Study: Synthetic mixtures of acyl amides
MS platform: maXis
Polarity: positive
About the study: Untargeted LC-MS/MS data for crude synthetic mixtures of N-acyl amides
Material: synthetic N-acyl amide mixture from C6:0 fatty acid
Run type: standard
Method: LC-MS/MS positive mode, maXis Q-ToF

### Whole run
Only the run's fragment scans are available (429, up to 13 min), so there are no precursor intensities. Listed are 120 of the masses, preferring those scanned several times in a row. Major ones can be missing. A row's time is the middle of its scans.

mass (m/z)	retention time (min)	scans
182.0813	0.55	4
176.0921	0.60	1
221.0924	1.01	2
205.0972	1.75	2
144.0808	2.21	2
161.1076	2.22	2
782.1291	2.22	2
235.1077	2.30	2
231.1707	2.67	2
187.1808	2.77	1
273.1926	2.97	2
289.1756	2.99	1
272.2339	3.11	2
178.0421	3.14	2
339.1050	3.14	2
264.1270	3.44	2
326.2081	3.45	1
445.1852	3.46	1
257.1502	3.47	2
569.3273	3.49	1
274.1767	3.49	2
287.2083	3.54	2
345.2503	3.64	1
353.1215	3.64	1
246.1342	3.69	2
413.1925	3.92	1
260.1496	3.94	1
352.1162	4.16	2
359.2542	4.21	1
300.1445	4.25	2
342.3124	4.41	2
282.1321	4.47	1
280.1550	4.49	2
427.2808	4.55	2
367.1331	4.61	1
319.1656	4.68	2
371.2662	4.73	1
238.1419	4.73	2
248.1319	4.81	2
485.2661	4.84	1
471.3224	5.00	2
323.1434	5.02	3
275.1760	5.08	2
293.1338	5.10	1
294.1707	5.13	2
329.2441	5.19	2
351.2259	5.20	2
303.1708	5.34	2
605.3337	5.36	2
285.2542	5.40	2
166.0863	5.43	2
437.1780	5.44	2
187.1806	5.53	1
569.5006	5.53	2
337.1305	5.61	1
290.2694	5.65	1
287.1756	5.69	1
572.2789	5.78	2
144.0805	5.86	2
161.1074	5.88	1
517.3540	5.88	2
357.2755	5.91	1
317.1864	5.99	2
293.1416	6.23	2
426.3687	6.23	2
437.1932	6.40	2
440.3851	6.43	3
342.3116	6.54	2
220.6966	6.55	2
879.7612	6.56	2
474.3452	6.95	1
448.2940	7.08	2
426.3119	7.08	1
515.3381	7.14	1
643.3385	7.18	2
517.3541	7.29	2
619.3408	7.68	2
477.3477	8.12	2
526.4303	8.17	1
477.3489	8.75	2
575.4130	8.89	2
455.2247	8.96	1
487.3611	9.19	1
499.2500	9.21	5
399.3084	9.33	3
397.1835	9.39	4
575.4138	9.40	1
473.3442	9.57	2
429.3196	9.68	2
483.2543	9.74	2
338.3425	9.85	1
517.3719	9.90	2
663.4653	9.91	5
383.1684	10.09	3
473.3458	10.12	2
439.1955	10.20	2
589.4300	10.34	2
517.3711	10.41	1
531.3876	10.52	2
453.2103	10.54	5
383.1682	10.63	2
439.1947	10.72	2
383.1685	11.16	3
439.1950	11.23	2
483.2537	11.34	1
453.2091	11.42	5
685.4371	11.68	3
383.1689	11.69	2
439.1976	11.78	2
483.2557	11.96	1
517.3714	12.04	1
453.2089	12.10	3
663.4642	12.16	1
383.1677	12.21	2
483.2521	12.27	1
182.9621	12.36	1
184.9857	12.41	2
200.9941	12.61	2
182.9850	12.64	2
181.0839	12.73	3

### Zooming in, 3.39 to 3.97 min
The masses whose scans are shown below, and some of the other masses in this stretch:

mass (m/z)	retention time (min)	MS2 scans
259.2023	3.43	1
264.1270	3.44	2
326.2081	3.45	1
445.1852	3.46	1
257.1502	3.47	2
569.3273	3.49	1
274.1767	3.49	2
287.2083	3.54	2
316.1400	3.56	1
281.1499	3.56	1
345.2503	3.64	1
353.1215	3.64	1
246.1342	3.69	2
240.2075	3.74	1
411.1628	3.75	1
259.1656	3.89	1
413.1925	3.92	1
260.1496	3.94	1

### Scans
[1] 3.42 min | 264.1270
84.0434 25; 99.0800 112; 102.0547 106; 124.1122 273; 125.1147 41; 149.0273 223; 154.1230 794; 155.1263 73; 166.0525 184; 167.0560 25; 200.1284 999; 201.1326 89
Ion C11H22NO4S+, likely [M+H]+ of C11H21NO4S; structure open. Class: Carboxylic acids and derivatives.
Peak assignments: 200.1284: C10H18NO3+ (CH4OS lost) | 166.0525: C5H12NO3S+ (C6H10O lost) | 154.1230: C9H16NO+ | 149.0273: C5H9O3S+ | 124.1122: C8H14N+ | 102.0547: C4H8NO2+ | 99.0800: C6H11O+

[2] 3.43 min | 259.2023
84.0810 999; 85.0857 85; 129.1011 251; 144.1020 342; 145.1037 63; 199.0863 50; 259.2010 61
Ion C13H27N2O3+, likely [M+H]+ of C13H26N2O3; structure open.
Structure candidates for C13H26N2O3 [M+H]+, most likely first: 6-amino-2-(heptanoylamino)hexanoic acid, CCCCCCC(=O)NC(CCCCN)C(=O)O (in silico): 0.12 | not listed: 0.88
Peak assignments: 259.2010: precursor | 144.1020: C7H14NO2+ | 84.0810: C5H10N+

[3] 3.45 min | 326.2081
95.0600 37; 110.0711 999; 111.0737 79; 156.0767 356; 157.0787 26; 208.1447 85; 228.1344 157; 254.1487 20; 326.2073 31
Ion C16H28N3O4+, likely [M+H]+ of C16H27N3O4; structure open.
Peak assignments: 326.2073: precursor | 228.1344: C10H18N3O3+ (C6H10O lost) | 208.1447: C11H18N3O+ | 156.0767: C6H10N3O2+ | 110.0711: C5H8N3+

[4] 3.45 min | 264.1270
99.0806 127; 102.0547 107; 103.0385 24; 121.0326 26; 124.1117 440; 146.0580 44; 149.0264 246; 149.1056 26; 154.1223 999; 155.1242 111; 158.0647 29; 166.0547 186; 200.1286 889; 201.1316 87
Ion C11H22NO4S+, likely [M+H]+ of C11H21NO4S; structure open.
Peak assignments: 200.1286: C10H18NO3+ (CH4OS lost) | 154.1223: C9H16NO+ | 149.0264: C5H9O3S+ | 124.1117: C8H14N+ | 102.0547: C4H8NO2+ | 99.0806: C6H11O+

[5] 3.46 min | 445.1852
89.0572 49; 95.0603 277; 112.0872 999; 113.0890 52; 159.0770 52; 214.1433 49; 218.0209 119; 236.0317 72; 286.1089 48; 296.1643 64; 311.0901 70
Low-mass fragments fit 112.0872 C5H10N3+, 95.0603 C5H7N2+. Tentative formulas, best first: C23H26N4NaO4+ 0.11. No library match.

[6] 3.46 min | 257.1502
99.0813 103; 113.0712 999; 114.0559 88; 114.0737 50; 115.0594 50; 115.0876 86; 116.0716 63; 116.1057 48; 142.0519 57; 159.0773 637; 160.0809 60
Ion formula C12H21N2O4+; adduct and structure open. Another ion of the same compound would help confirm this.
Peak assignments: 159.0773: C6H11N2O3+ (C6H10O lost) | 114.0559: C5H8NO2+ | 113.0712: C5H9N2O+ | 99.0813: C6H11O+

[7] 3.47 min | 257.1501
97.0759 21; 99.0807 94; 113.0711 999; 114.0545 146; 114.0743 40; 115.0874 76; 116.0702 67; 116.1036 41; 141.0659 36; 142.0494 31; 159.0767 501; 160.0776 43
Ion formula probably C12H21N2O4+.
Peak assignments: 159.0767: C6H11N2O3+ (C6H10O lost) | 116.0702: C5H10NO2+ | 115.0874: C5H11N2O+ | 114.0545: C5H8NO2+ | 113.0711: C5H9N2O+ | 99.0807: C6H11O+

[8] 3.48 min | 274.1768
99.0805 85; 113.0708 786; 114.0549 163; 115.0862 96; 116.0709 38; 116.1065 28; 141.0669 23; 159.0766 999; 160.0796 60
Ion C12H24N3O4+, likely [M+H]+ of C12H23N3O4; structure open. Class: Carboxylic acids and derivatives.
Structure candidates for C12H23N3O4 [M+H]+, most likely first: CC(C)CCC(=O)NC(CCCNC(N)=O)C(=O)O (in silico): 0.08 | Citrulline-C6:0, CCCCCC(=O)NC(CCCNC(N)=O)C(=O)O (in silico): 0.05 | not listed: 0.87
Peak assignments: 159.0766: C6H11N2O3+ | 115.0862: C5H11N2O+ | 114.0549: C5H8NO2+ | 113.0708: C5H9N2O+ | 99.0805: C6H11O+

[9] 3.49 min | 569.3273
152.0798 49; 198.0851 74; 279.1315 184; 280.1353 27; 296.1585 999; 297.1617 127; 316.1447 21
Elutes with scan 8, and the two masses fit one molecule, C12H23N3O4, as [M+H]+ there and [2M+Na]+ here. That would make the ion C24H46N6NaO8+.
Peak assignments: 296.1585: C12H23N3NaO4+ | 279.1315: C12H20N2NaO4+ | 198.0851: C6H13N3NaO3+ | 152.0798: C5H11N3NaO+

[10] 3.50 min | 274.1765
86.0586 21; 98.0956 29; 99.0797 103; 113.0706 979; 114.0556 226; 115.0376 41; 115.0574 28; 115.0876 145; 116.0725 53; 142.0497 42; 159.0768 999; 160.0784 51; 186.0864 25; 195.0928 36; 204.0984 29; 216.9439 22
Ion C12H24N3O4+, likely [M+H]+ of C12H23N3O4; structure open.
Structure candidates for C12H23N3O4 [M+H]+, most likely first: CC(C)CCC(=O)NC(CCCNC(N)=O)C(=O)O (in silico): 0.08 | Citrulline-C6:0, CCCCCC(=O)NC(CCCNC(N)=O)C(=O)O (in silico): 0.05 | not listed: 0.87
Peak assignments: 159.0768: C6H11N2O3+ | 142.0497: C6H8NO3+ | 114.0556: C5H8NO2+ | 113.0706: C5H9N2O+ | 99.0797: C6H11O+

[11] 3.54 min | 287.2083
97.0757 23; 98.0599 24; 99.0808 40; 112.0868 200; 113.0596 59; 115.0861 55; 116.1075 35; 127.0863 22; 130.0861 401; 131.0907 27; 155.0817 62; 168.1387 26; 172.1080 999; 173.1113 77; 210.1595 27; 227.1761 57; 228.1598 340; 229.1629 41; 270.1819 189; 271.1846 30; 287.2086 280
[M+H]+ of C13H26N4O3, probably CCCCCC(=O)NC(CCCN=C(N)N)C(=O)OC.
Structure candidates for C13H26N4O3 [M+H]+, most likely first: CCCCCC(=O)NC(CCCN=C(N)N)C(=O)OC: 0.77 | not listed: 0.23
Peak assignments: 287.2086: precursor | 270.1819: C13H24N3O3+ (NH3 lost) | 228.1598: C12H22NO3+ (*CCCC(NC(=O)CCCCC)C(=O)OC) | 227.1761: C12H23N2O2+ (CH4N2O lost) | 172.1080: C7H14N3O2+ (*C(CCCN=C(N)N)C(=O)OC) | 155.0817: C7H11N2O2+ | 130.0861: C6H12NO2+ | 115.0861: C5H11N2O+ | 113.0596: C6H9O2+ | 112.0868: C5H10N3+ | 99.0808: C6H11O+ (*C(=O)CCCCC)

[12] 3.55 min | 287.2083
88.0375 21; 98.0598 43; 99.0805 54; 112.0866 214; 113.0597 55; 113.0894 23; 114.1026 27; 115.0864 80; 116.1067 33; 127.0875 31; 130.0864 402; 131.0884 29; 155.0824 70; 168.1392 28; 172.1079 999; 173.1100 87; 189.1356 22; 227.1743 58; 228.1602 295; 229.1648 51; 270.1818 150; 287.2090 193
[M+H]+ of C13H26N4O3, probably CCCCCC(=O)NC(CCCN=C(N)N)C(=O)OC.
Structure candidates for C13H26N4O3 [M+H]+, most likely first: CCCCCC(=O)NC(CCCN=C(N)N)C(=O)OC: 0.77 | not listed: 0.23
Peak assignments: 287.2090: precursor | 270.1818: C13H24N3O3+ (NH3 lost) | 228.1602: C12H22NO3+ (*CCCC(NC(=O)CCCCC)C(=O)OC) | 172.1079: C7H14N3O2+ (*C(CCCN=C(N)N)C(=O)OC) | 155.0824: C7H11N2O2+ | 130.0864: C6H12NO2+ | 115.0864: C5H11N2O+ | 113.0597: C6H9O2+ | 112.0866: C5H10N3+ | 99.0805: C6H11O+ (*C(=O)CCCCC) | 98.0598: C5H8NO+

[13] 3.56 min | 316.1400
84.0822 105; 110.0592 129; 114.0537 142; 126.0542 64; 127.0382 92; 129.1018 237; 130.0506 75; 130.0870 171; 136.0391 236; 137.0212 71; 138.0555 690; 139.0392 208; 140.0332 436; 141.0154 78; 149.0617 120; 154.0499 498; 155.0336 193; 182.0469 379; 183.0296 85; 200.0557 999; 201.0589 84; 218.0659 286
Low-mass fragments fit 154.0499 C7H8NO3+, 139.0392 C7H7O3+, 138.0555 C7H8NO2+. Tentative formulas, best first: C14H22NO7+ 0.38. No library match.

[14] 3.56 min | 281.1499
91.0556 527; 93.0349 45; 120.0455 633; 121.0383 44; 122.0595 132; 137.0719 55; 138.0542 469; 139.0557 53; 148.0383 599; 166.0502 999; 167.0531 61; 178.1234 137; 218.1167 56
Ion formula probably C14H21N2O4+.

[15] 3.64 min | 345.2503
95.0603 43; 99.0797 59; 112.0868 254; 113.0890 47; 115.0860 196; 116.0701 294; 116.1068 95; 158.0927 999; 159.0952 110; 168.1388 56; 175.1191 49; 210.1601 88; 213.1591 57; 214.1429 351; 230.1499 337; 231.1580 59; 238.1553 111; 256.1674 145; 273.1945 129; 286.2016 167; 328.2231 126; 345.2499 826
Ion C16H33N4O4+, likely [M+H]+ of C16H32N4O4; structure open.
Structure candidates for C16H32N4O4 [M+H]+, most likely first: CCCCC(O)CCCCC(=O)NC(CCCNC(=N)N)C(=O)O (in silico): 0.06 | CCCCCC(O)CCCC(=O)NC(CCCNC(=N)N)C(=O)O (in silico): 0.05 | not listed: 0.89
Peak assignments: 345.2499: precursor | 328.2231: C16H30N3O4+ (NH3 lost) | 286.2016: C15H28NO4+ (CH5N3 lost) | 238.1553: C14H22O3+• | 230.1499: C10H20N3O3+ | 214.1429: C11H20NO3+ | 213.1591: C11H21N2O2+ | 210.1601: C11H20N3O+ | 175.1191: C6H15N4O2+ | 168.1388: C10H18NO+ | 158.0927: C6H12N3O2+ | 116.1068: C6H14NO+ | 116.0701: C5H10NO2+ | 115.0860: C5H11N2O+ | 112.0868: C5H10N3+ | 99.0797: C6H11O+ | 95.0603: C5H7N2+

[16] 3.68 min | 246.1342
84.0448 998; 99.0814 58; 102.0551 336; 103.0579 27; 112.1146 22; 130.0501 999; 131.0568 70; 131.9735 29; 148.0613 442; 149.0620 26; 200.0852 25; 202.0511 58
[M+H]+, C11H19NO5, CCCCCC(=O)NC(CCC(=O)O)C(=O)O, Glu-C6:0 [level 2].
Peak assignments: 148.0613: C5H10NO4+ (*NC(CCC(=O)O)C(=O)O) | 130.0501: C5H8NO3+ | 102.0551: C4H8NO2+ | 84.0448: C4H6NO+

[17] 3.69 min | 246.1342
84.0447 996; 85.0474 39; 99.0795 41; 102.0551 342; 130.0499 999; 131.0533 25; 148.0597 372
[M+H]+, C11H19NO5, CCCCCC(=O)NC(CCC(=O)O)C(=O)O, Glu-C6:0 [level 2].
Peak assignments: 148.0597: C5H10NO4+ (*NC(CCC(=O)O)C(=O)O) | 130.0499: C5H8NO3+ | 102.0551: C4H8NO2+ | 99.0795: C6H11O+ (*C(=O)CCCCC) | 84.0447: C4H6NO+

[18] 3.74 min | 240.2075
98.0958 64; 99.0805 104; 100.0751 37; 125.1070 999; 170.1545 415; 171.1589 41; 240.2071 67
Tentative formulas, best first: C13H26N3O+ 0.83. If right, neutral C13H25N3O, [M+H]+. Under C13H26N3O+: fragments: 170.1545 C10H20NO+, 125.1070 C7H13N2+, 99.0805 C6H11O+, 98.0958 C6H12N+. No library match.

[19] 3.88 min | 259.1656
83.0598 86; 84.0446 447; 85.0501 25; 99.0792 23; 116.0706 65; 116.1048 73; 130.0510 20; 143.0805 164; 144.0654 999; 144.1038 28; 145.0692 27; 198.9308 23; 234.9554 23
Likely Gln-C7:0, CCCCCCC(=O)NC(CCC(N)=O)C(=O)O or a close isomer (C12H22N2O4, [M+H]+).
Peak assignments: 144.0654: C6H10NO3+ | 143.0805: C6H11N2O2+ | 116.0706: C5H10NO2+ | 84.0446: C4H6NO+ | 83.0598: C4H7N2+

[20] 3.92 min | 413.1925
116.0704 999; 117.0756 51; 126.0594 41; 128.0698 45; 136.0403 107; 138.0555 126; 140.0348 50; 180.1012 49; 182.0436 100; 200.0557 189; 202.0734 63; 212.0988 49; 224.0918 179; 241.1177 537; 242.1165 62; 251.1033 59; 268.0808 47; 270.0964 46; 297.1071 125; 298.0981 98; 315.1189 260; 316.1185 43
Ion formula probably C19H29N2O8+.
Peak assignments: 316.1185: C17H18NO5+ | 315.1189: C13H19N2O7+ (C6H10O lost) | 297.1071: C13H17N2O6+ | 270.0964: C12H16NO6+ | 268.0808: C12H14NO6+ | 251.1033: C12H15N2O4+ | 241.1177: C11H17N2O4+ | 224.0918: C11H14NO4+ | 200.0557: C8H10NO5+ | 180.1012: C10H14NO2+ | 140.0348: C6H6NO3+ | 138.0555: C7H8NO2+ | 128.0698: C6H10NO2+ | 116.0704: C5H10NO2+

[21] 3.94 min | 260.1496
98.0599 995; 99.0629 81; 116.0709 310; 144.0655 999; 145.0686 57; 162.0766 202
Ion C12H22NO5+, likely [M+H]+ of C12H21NO5; structure open.
Peak assignments: 162.0766: C6H12NO4+ (C6H10O lost) | 144.0655: C6H10NO3+ | 116.0709: C5H10NO2+ | 98.0599: C5H8NO+

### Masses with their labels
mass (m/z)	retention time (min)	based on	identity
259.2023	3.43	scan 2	probably C13H26N2O3 [M+H]+
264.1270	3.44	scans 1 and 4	probably C11H21NO4S [M+H]+
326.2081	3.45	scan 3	probably C16H27N3O4 [M+H]+
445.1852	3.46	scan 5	no label
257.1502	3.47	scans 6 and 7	probably C12H21N2O4+
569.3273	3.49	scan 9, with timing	probably [2M+Na]+ of the molecule that gives 274.1767 (C12H23N3O4)
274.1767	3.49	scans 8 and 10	probably C12H23N3O4 [M+H]+
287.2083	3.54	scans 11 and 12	likely CCCCCC(=O)NC(CCCN=C(N)N)C(=O)OC, C13H26N4O3 [M+H]+
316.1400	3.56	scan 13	no label
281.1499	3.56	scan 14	tentatively C14H21N2O4+
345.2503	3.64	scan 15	probably C16H32N4O4 [M+H]+
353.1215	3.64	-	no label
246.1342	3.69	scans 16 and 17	putatively Glu-C6:0, C11H19NO5 [M+H]+
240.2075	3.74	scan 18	no label
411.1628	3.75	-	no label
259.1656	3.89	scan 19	likely Gln-C7:0 or an isomer, C12H22N2O4 [M+H]+
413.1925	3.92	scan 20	tentatively C19H29N2O8+
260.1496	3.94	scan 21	probably C12H21NO5 [M+H]+

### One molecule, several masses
- At 3.49 min, 2 masses probably come from one molecule, C12H23N3O4: 274.1767 [M+H]+ and 569.3273 [2M+Na]+.